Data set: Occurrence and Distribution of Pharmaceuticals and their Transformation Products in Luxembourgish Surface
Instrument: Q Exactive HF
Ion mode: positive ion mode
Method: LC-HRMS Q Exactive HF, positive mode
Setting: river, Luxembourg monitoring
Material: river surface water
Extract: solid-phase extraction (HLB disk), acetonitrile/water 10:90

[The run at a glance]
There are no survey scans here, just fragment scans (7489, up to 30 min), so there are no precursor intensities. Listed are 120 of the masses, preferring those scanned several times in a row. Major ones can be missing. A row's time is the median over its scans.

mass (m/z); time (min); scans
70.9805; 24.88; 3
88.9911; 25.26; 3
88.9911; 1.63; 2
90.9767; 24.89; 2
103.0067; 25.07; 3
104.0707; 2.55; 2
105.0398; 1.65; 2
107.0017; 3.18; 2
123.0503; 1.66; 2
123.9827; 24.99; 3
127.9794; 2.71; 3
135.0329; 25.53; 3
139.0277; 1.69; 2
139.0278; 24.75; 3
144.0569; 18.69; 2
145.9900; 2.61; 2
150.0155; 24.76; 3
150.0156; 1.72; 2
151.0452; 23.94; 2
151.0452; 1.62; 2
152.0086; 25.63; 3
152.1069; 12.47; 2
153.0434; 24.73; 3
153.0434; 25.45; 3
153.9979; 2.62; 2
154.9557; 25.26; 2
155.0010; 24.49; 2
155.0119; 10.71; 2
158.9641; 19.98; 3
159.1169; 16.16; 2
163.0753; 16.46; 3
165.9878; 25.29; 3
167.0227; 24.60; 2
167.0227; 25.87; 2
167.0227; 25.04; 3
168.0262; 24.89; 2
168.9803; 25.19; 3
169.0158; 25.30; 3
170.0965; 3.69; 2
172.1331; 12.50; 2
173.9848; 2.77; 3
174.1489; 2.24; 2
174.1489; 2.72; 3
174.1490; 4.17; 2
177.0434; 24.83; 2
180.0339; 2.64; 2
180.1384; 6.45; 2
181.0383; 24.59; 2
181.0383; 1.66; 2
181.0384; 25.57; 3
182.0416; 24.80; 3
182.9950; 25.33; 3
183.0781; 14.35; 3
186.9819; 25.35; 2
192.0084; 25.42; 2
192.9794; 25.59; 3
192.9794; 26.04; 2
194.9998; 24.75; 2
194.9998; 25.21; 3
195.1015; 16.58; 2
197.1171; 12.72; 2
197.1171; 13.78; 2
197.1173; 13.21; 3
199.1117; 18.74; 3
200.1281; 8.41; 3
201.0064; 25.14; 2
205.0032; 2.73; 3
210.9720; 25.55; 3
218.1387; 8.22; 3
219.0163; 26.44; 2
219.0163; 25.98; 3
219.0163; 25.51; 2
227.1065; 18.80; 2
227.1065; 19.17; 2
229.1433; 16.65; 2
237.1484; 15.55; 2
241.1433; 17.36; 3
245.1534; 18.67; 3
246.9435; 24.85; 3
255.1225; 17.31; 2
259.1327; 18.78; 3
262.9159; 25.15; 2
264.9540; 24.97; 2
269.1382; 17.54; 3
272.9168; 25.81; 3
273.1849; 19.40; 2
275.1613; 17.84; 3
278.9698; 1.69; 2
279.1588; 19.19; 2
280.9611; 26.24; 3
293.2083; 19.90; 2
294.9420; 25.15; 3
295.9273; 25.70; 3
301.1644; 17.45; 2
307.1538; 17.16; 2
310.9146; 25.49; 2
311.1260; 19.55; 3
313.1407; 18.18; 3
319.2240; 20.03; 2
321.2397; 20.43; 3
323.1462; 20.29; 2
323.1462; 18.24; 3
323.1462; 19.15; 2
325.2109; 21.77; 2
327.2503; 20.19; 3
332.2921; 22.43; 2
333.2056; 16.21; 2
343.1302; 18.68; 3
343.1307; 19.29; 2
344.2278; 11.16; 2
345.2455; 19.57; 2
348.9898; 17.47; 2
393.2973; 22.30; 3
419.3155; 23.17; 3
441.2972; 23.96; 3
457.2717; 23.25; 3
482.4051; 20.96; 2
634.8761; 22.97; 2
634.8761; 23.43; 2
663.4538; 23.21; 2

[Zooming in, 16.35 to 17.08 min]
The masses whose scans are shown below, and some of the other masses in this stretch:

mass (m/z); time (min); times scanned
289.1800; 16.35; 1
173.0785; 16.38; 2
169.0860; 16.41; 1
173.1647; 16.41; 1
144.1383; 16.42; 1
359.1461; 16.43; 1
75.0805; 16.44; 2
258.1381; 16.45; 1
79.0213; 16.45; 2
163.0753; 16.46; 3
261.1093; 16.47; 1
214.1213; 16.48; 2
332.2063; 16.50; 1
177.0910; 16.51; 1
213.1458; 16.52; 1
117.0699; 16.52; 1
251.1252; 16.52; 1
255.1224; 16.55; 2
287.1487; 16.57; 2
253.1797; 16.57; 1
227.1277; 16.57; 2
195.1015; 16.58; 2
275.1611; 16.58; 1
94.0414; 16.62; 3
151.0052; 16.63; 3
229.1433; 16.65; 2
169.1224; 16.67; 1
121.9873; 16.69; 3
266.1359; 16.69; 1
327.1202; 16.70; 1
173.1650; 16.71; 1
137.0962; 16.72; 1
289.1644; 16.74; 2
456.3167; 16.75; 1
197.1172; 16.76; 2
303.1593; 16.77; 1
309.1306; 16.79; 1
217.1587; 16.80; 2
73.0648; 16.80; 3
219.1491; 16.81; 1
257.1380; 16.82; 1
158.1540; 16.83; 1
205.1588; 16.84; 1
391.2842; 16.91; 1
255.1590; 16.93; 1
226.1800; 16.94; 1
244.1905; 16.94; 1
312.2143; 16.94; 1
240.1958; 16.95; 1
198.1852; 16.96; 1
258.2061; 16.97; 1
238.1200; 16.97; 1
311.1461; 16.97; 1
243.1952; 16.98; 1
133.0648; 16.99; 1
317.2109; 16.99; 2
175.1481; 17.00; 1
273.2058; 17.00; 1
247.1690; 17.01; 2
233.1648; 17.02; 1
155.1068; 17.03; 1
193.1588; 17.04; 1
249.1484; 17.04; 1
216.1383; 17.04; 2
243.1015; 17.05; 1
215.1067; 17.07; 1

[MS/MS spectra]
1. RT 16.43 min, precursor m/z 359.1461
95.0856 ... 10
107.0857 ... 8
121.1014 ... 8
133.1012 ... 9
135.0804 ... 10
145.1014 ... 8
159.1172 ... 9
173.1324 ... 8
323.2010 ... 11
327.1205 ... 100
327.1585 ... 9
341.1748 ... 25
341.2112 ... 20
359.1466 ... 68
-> Likely formula C18H24O6 ([M+Na]+, ion C18H24NaO6+). (p = 0.92).
Peak formulas, by exact mass: m/z 95.0856 C7H11+ | m/z 107.0857 C8H11+ | m/z 121.1014 C9H13+ | m/z 133.1012 C10H13+ | m/z 135.0804 C9H11O+ | m/z 145.1014 C11H13+ | m/z 159.1172 C12H15+ | m/z 173.1324 C13H17+ | m/z 327.1205 C17H20NaO5+ | m/z 359.1466 C18H24NaO6+ (precursor)

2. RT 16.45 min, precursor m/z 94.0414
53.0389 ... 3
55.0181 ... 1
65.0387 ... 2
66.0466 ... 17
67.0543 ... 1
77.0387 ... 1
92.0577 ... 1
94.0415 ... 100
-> Mass differences fit CO to 66.0466. Fragments with one fitting formula: 77.0387 C6H5+, 65.0387 C5H5+, 55.0181 C3H3O+, 53.0389 C4H5+.

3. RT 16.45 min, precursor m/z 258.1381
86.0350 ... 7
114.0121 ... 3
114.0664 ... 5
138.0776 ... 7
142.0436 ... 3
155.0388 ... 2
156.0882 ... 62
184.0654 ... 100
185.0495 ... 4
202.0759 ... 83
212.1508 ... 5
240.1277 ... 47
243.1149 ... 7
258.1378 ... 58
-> C10H19N5OS, seen as [M+H]+. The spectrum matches Terbutrynesulfoxide, CCNc1nc(NC(C)(C)C)nc(S(C)=O)n1 (MSI level 2). Regioisomers cannot be ruled out by MS2.
Peak formulas, by exact mass: m/z 114.0664 C4H8N3O+ | m/z 138.0776 C5H8N5+ | m/z 142.0436 C5H8N3S+ | m/z 155.0388 C5H7N4S+ | m/z 156.0882 C5H10N5O+ | m/z 184.0654 C6H10N5S+ | m/z 185.0495 C6H9N4OS+ from *c1nc(NCC)nc(S(C)=O)n1 | m/z 202.0759 C6H12N5OS+ from *Nc1nc(NCC)nc(S(C)=O)n1 | m/z 212.1508 C9H18N5O+ | m/z 240.1277 C10H18N5S+ | m/z 258.1378 C10H20N5OS+ (precursor)

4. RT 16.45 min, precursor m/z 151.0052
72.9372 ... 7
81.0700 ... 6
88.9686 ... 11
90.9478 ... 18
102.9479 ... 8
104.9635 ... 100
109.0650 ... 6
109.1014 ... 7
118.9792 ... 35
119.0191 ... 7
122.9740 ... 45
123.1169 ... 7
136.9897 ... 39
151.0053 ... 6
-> Reads as inorganic or metal-containing ion. (p = 0.80)

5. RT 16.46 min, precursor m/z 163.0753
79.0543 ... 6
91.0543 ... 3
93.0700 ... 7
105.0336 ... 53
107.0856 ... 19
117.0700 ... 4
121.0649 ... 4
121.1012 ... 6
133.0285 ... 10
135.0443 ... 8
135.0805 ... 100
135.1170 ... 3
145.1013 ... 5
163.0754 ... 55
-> The ion is C10H11O2+. (p = 1.00).
Peak formulas, by exact mass: m/z 79.0543 C6H7+ | m/z 93.0700 C7H9+ | m/z 105.0336 C7H5O+ | m/z 107.0856 C8H11+ | m/z 117.0700 C9H9+ | m/z 133.0285 C8H5O2+ | m/z 135.0443 C8H7O2+ | m/z 135.0805 C9H11O+ | m/z 163.0754 C10H11O2+ (precursor)

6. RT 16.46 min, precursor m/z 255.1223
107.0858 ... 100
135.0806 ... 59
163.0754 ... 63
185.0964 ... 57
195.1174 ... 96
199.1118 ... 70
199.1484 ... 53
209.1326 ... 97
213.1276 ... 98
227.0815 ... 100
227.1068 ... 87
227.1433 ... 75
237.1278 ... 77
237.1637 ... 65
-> Ion formula probably C13H19O5+. A better scan would help confirm this.

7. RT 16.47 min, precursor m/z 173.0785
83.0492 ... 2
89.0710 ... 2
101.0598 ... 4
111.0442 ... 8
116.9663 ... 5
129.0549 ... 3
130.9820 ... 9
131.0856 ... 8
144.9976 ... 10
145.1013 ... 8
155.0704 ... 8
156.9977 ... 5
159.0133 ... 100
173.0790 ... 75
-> Ion formula probably C6H14NaO4+. Another ion of the same compound would help confirm this.

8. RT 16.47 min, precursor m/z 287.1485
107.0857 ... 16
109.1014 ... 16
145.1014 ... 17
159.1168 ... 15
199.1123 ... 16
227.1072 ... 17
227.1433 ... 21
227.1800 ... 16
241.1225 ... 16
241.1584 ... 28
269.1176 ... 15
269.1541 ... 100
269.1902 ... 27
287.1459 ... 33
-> Mass differences fit C6H12O6 to 107.0857. Fragments with one fitting formula: 145.1014 C11H13+, 109.1014 C8H13+, 107.0857 C8H11+.

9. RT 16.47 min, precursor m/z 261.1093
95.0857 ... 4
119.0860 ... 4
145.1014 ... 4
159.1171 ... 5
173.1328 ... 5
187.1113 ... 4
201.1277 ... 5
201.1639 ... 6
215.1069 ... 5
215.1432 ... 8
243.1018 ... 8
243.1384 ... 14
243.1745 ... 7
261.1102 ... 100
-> Ion formula probably C13H18NaO4+. A better scan would help confirm this.

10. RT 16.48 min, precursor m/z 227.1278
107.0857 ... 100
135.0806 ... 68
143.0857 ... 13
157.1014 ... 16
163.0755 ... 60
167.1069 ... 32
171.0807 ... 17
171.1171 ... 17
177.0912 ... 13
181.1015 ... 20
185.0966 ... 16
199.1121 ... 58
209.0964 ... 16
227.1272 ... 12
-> Likely formula C12H18O4 ([M+H]+, ion C12H19O4+). (p = 0.95).
Peak formulas, by exact mass: m/z 107.0857 C8H11+ | m/z 135.0806 C9H11O+ | m/z 143.0857 C11H11+ | m/z 163.0755 C10H11O2+ | m/z 167.1069 C10H15O2+ | m/z 177.0912 C11H13O2+ | m/z 227.1272 C12H19O4+ (precursor)

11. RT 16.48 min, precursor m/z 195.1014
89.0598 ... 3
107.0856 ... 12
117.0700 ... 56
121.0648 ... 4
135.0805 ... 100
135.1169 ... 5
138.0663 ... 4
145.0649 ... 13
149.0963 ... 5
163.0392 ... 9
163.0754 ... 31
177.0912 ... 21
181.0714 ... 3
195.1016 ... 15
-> The ion is C11H15O3+. (p = 1.00).
Peak formulas, by exact mass: m/z 107.0856 C8H11+ | m/z 117.0700 C9H9+ | m/z 135.0805 C9H11O+ | m/z 145.0649 C10H9O+ | m/z 149.0963 C10H13O+ | m/z 163.0754 C10H11O2+ | m/z 177.0912 C11H13O2+ | m/z 195.1016 C11H15O3+ (precursor)

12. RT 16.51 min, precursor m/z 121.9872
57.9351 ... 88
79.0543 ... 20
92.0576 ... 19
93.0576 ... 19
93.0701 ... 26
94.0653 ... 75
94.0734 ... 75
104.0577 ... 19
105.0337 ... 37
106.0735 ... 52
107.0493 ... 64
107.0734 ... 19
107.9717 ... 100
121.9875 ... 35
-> Unknown.

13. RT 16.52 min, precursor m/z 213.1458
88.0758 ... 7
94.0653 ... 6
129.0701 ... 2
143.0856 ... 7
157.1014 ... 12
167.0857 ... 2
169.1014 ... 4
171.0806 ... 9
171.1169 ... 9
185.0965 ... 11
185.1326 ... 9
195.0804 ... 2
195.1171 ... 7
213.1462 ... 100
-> Ion formula probably C10H22NaO3+. Another ion of the same compound would help confirm this.

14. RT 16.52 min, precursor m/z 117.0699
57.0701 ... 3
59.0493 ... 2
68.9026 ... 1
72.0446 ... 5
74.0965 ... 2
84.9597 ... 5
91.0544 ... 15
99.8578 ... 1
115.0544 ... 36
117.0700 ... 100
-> The ion is C9H9+.

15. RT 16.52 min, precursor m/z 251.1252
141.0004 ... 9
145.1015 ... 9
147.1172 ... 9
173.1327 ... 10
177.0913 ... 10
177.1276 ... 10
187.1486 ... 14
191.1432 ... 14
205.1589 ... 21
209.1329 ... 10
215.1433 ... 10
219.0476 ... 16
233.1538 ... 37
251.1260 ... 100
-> The ion is C12H20NaO4+. Another ion of the same compound would help confirm this.

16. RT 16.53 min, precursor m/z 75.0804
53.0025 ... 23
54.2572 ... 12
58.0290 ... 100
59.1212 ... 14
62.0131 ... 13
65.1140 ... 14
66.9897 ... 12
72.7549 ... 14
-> Likely formula C4H10O ([M+H]+, ion C4H11O+).

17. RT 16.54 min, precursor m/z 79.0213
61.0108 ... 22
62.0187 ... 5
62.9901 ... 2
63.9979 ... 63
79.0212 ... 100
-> [M+H]+ of C2H6OS: Dimethyl sulfoxide, C[S+](C)[O-]. (p = 0.90).
Peak formulas, by exact mass: m/z 61.0108 C2H5S+ | m/z 79.0212 C2H7OS+ (precursor)
Structure candidates for C2H6OS [M+H]+, most likely first: Dimethyl sulfoxide, C[S+](C)[O-]: 90% | other: 10%

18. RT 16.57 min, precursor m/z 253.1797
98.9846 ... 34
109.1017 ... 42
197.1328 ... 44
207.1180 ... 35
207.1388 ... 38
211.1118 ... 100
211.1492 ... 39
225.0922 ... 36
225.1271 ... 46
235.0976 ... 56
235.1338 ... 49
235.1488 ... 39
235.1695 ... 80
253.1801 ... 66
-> The ion is C15H25O3+. (p = 0.99).
Peak formulas, by exact mass: m/z 109.1017 C8H13+ | m/z 207.1388 C13H19O2+ | m/z 235.1695 C15H23O2+ | m/z 253.1801 C15H25O3+ (precursor)

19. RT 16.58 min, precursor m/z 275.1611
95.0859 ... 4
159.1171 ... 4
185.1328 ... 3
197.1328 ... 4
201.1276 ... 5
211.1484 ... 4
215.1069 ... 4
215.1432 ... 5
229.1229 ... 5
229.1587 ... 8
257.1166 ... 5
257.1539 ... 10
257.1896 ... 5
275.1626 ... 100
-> Fragments with one fitting formula: 95.0859 C7H11+.

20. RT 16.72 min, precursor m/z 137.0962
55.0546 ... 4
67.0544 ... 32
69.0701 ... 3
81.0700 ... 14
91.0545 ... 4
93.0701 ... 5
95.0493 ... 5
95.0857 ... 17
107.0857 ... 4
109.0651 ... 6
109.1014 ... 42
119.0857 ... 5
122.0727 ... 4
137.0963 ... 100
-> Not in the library, but it fragments like FA 9:2 offset by -18.0106 = -H2O. That gives C9H13O+. Reads as water lost: an anhydro form, or an in-source dehydration ion of the same compound. The formula is firmer than the structure.
Peak formulas, by exact mass: m/z 55.0546 C4H7+ | m/z 67.0544 C5H7+ | m/z 69.0701 C5H9+ | m/z 81.0700 C6H9+ | m/z 91.0545 C7H7+ | m/z 93.0701 C7H9+ | m/z 95.0493 C6H7O+ | m/z 95.0857 C7H11+ | m/z 107.0857 C8H11+ | m/z 109.0651 C7H9O+ | m/z 109.1014 C8H13+ | m/z 119.0857 C9H11+ | m/z 137.0963 C9H13O+ (precursor)

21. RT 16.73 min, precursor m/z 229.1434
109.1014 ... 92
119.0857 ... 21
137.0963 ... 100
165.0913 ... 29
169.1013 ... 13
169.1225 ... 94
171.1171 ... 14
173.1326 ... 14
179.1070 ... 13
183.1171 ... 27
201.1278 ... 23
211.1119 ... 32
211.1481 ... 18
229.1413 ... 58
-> Likely formula C12H20O4 ([M+H]+, ion C12H21O4+). (p = 0.93).
Peak formulas, by exact mass: m/z 109.1014 C8H13+ | m/z 119.0857 C9H11+ | m/z 137.0963 C9H13O+ | m/z 165.0913 C10H13O2+ | m/z 169.1225 C10H17O2+ | m/z 179.1070 C11H15O2+ | m/z 229.1413 C12H21O4+ (precursor)

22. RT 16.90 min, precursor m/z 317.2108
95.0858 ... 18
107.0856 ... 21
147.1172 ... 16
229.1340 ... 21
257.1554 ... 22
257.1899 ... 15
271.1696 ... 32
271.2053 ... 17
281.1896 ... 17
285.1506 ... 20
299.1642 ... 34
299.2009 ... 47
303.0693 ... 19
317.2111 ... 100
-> The ion is C20H29O3+. (p = 1.00).
Peak formulas, by exact mass: m/z 95.0858 C7H11+ | m/z 107.0856 C8H11+ | m/z 147.1172 C11H15+ | m/z 257.1899 C18H25O+ | m/z 271.1696 C18H23O2+ | m/z 271.2053 C19H27O+ | m/z 281.1896 C20H25O+ | m/z 299.2009 C20H27O2+ | m/z 317.2111 C20H29O3+ (precursor)

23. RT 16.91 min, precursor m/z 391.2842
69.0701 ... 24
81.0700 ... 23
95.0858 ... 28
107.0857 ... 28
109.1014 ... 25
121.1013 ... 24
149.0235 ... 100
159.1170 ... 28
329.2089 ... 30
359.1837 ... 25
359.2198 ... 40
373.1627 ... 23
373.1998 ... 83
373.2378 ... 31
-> The ion is C24H39O4+. (p = 0.93).
Peak formulas, by exact mass: m/z 69.0701 C5H9+ | m/z 81.0700 C6H9+ | m/z 95.0858 C7H11+ | m/z 107.0857 C8H11+ | m/z 109.1014 C8H13+ | m/z 121.1013 C9H13+ | m/z 149.0235 C8H5O3+ | m/z 159.1170 C12H15+

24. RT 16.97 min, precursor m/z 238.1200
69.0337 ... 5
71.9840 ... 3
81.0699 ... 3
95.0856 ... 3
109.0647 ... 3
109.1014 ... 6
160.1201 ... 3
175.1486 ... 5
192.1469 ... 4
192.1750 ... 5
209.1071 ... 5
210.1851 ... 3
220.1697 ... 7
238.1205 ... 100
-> The ion is C14H17NNaO+. Another ion of the same compound would help confirm this.

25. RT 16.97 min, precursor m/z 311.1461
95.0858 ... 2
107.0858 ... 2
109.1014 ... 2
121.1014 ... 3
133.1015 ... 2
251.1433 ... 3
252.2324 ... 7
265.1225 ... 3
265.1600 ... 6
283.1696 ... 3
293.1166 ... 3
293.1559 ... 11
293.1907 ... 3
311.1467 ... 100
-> Ion formula probably C14H24NaO6+. The call may need more than this one scan.

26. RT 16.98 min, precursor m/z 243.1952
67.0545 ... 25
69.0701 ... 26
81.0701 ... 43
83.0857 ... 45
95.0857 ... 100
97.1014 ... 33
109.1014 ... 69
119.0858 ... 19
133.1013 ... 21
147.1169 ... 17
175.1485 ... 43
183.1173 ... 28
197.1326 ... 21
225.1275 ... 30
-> Ion formula probably C14H27O3+. (p = 0.81).
Peak formulas, by exact mass: m/z 67.0545 C5H7+ | m/z 69.0701 C5H9+ | m/z 81.0701 C6H9+ | m/z 83.0857 C6H11+ | m/z 95.0857 C7H11+ | m/z 97.1014 C7H13+ | m/z 109.1014 C8H13+ | m/z 119.0858 C9H11+ | m/z 133.1013 C10H13+ | m/z 147.1169 C11H15+ | m/z 175.1485 C13H19+

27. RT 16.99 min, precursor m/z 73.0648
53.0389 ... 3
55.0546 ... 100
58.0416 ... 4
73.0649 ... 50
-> Likely formula C4H8O ([M+H]+, ion C4H9O+). (p = 0.95). Class: Organooxygen compounds.
Peak formulas, by exact mass: m/z 55.0546 C4H7+ | m/z 73.0649 C4H9O+ (precursor)
Structure candidates for C4H8O [M+H]+, most likely first: Butanone, CCC(C)=O: 47% | 2-methylpropanal, CC(C)C=O: 11% | other: 42%

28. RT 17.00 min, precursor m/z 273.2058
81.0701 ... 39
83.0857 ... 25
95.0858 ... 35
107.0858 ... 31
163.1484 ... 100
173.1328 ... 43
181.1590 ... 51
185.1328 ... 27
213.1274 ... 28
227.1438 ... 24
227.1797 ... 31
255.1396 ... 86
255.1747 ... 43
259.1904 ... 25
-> Likely formula C15H28O4 ([M+H]+, ion C15H29O4+). (p = 0.89). Class: Fatty Acyls. A better scan would help confirm this.
Peak formulas, by exact mass: m/z 81.0701 C6H9+ | m/z 83.0857 C6H11+ | m/z 95.0858 C7H11+ | m/z 107.0858 C8H11+ | m/z 163.1484 C12H19+ | m/z 173.1328 C13H17+ | m/z 181.1590 C12H21O+ | m/z 185.1328 C14H17+ | m/z 259.1904 C14H27O4+
Structure candidates for C15H28O4 [M+H]+, most likely first: Dimethyl brassylate, COC(=O)CCCCCCCCCCCC(=O)OC: 12% | other: 88%

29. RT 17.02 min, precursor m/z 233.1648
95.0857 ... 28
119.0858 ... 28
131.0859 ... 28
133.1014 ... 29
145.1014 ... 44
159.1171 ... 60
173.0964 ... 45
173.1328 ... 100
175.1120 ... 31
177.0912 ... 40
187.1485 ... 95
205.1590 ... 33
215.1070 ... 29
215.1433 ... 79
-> Ion formula probably C14H21N2O+. Another ion of the same compound would help confirm this. (p = 0.82).
Peak formulas, by exact mass: m/z 95.0857 C7H11+ | m/z 119.0858 C9H11+ | m/z 131.0859 C10H11+ | m/z 133.1014 C10H13+ | m/z 145.1014 C11H13+ | m/z 159.1171 C12H15+ | m/z 173.0964 C12H13O+ | m/z 173.1328 C13H17+ | m/z 175.1120 C12H15O+

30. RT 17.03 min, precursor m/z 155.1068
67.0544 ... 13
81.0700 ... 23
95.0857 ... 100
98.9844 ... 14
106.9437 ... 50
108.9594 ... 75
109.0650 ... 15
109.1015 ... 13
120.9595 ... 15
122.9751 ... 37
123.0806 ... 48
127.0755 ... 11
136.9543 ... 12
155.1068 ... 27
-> Likely formula C9H14O2 ([M+H]+, ion C9H15O2+). (p = 0.73).
Peak formulas, by exact mass: m/z 67.0544 C5H7+ | m/z 81.0700 C6H9+ | m/z 95.0857 C7H11+ | m/z 109.0650 C7H9O+ | m/z 109.1015 C8H13+ | m/z 123.0806 C8H11O+ | m/z 127.0755 C7H11O2+ | m/z 155.1068 C9H15O2+ (precursor)

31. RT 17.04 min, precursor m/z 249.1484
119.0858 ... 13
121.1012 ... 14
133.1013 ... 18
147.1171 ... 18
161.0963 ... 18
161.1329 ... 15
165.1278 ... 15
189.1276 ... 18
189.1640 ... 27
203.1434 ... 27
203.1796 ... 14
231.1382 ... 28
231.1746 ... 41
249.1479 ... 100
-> Likely formula C15H20O3 ([M+H]+, ion C15H21O3+). (p = 0.88).
Peak formulas, by exact mass: m/z 119.0858 C9H11+ | m/z 121.1012 C9H13+ | m/z 133.1013 C10H13+ | m/z 147.1171 C11H15+ | m/z 161.0963 C11H13O+ | m/z 161.1329 C12H17+ | m/z 165.1278 C11H17O+ | m/z 189.1276 C13H17O+ | m/z 203.1434 C14H19O+ | m/z 231.1382 C15H19O2+ | m/z 249.1479 C15H21O3+ (precursor)

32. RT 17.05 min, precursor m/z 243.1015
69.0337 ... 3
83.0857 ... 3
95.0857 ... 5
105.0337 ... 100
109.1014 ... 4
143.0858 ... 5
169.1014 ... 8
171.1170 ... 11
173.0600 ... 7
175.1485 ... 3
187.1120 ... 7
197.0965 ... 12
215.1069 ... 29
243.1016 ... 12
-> The ion is C15H15O3+. (p = 1.00).
Peak formulas, by exact mass: m/z 95.0857 C7H11+ | m/z 105.0337 C7H5O+ | m/z 143.0858 C11H11+ | m/z 169.1014 C13H13+ | m/z 171.1170 C13H15+ | m/z 173.0600 C11H9O2+ | m/z 187.1120 C13H15O+ | m/z 197.0965 C14H13O+ | m/z 215.1069 C14H15O2+ | m/z 243.1016 C15H15O3+ (precursor)

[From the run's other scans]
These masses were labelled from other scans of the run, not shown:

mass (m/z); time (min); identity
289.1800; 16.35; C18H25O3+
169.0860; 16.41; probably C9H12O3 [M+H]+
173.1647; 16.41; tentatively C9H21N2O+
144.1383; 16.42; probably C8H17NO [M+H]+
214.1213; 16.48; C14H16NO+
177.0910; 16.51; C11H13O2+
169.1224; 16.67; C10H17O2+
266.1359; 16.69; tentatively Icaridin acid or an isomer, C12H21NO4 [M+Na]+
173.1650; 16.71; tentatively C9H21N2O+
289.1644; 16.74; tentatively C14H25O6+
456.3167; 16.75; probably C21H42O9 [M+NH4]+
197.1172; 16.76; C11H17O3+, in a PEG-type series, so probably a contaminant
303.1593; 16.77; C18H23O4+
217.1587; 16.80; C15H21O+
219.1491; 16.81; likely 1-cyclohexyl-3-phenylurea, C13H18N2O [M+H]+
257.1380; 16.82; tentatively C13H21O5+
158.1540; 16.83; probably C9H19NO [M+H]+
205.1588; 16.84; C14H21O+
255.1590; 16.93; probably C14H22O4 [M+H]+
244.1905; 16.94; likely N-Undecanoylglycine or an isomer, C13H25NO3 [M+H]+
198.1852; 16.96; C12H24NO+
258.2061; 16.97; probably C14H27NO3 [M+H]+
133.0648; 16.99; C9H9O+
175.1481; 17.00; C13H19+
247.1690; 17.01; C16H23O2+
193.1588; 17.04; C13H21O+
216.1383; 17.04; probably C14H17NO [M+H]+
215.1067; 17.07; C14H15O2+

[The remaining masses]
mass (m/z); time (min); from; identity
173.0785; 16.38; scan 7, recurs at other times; tentatively C6H14NaO4+ (perhaps background, or a peak's tail)
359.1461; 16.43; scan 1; probably C18H24O6 [M+Na]+
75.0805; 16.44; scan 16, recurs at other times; probably C4H10O [M+H]+ (perhaps background, or a peak's tail)
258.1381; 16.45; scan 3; putatively Terbutrynesulfoxide, C10H19N5OS [M+H]+
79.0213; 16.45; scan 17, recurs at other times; Dimethyl sulfoxide, C2H6OS [M+H]+, usually a lab contaminant (perhaps background, or a peak's tail)
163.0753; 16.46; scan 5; C10H11O2+
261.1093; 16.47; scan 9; tentatively C13H18NaO4+
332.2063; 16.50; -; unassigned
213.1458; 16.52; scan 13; tentatively C10H22NaO3+
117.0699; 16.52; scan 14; probably C9H9+
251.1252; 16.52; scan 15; probably C12H20NaO4+
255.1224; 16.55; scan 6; tentatively C13H19O5+
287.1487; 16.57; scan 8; unassigned
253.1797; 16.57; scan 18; C15H25O3+
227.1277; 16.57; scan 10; probably C12H18O4 [M+H]+
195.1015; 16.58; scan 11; C11H15O3+
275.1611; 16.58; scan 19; unassigned
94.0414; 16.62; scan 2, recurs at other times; unassigned (perhaps background, or a peak's tail)
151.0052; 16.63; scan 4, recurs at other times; probably an inorganic or metal-containing ion (perhaps background, or a peak's tail)
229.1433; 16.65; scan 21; probably C12H20O4 [M+H]+
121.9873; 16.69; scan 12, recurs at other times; unassigned (perhaps background, or a peak's tail)
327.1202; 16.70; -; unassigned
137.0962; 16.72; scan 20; C9H13O+
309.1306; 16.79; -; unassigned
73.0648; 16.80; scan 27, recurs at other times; probably C4H8O [M+H]+ (perhaps background, or a peak's tail)
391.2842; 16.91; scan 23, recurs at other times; C24H39O4+ (perhaps background, or a peak's tail)
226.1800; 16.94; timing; probably [M+H-H2O]+ of the molecule that gives 244.1905 (likely N-Undecanoylglycine or an isomer)
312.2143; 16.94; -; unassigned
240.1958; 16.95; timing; probably [M+H-H2O]+ of the molecule that gives 258.2061 (C14H27NO3)
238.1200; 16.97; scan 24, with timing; probably [M+Na]+ of the molecule that gives 216.1383 (C14H17NO)
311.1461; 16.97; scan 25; tentatively C14H24NaO6+
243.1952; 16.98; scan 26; tentatively C14H27O3+
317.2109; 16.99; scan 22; C20H29O3+
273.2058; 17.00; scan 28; probably C15H28O4 [M+H]+
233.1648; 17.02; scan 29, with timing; probably [M+NH4]+ of the molecule that gives 216.1383 (C14H17NO)
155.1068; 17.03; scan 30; probably C9H14O2 [M+H]+
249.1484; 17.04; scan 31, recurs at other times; probably C15H20O3 [M+H]+ (perhaps background, or a peak's tail)
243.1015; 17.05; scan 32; C15H15O3+

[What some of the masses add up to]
- At 16.94 min, 2 masses probably come from one molecule, likely N-Undecanoylglycine or an isomer (C13H25NO3): 244.1905 [M+H]+ and 226.1800 [M+H-H2O]+.
- At 16.97 min, 2 masses probably come from one molecule, C14H27NO3: 258.2061 [M+H]+ and 240.1958 [M+H-H2O]+.
- At 17.04 min, 3 masses probably come from one molecule, C14H17NO: 216.1383 [M+H]+, 238.1200 [M+Na]+ and 233.1648 [M+NH4]+.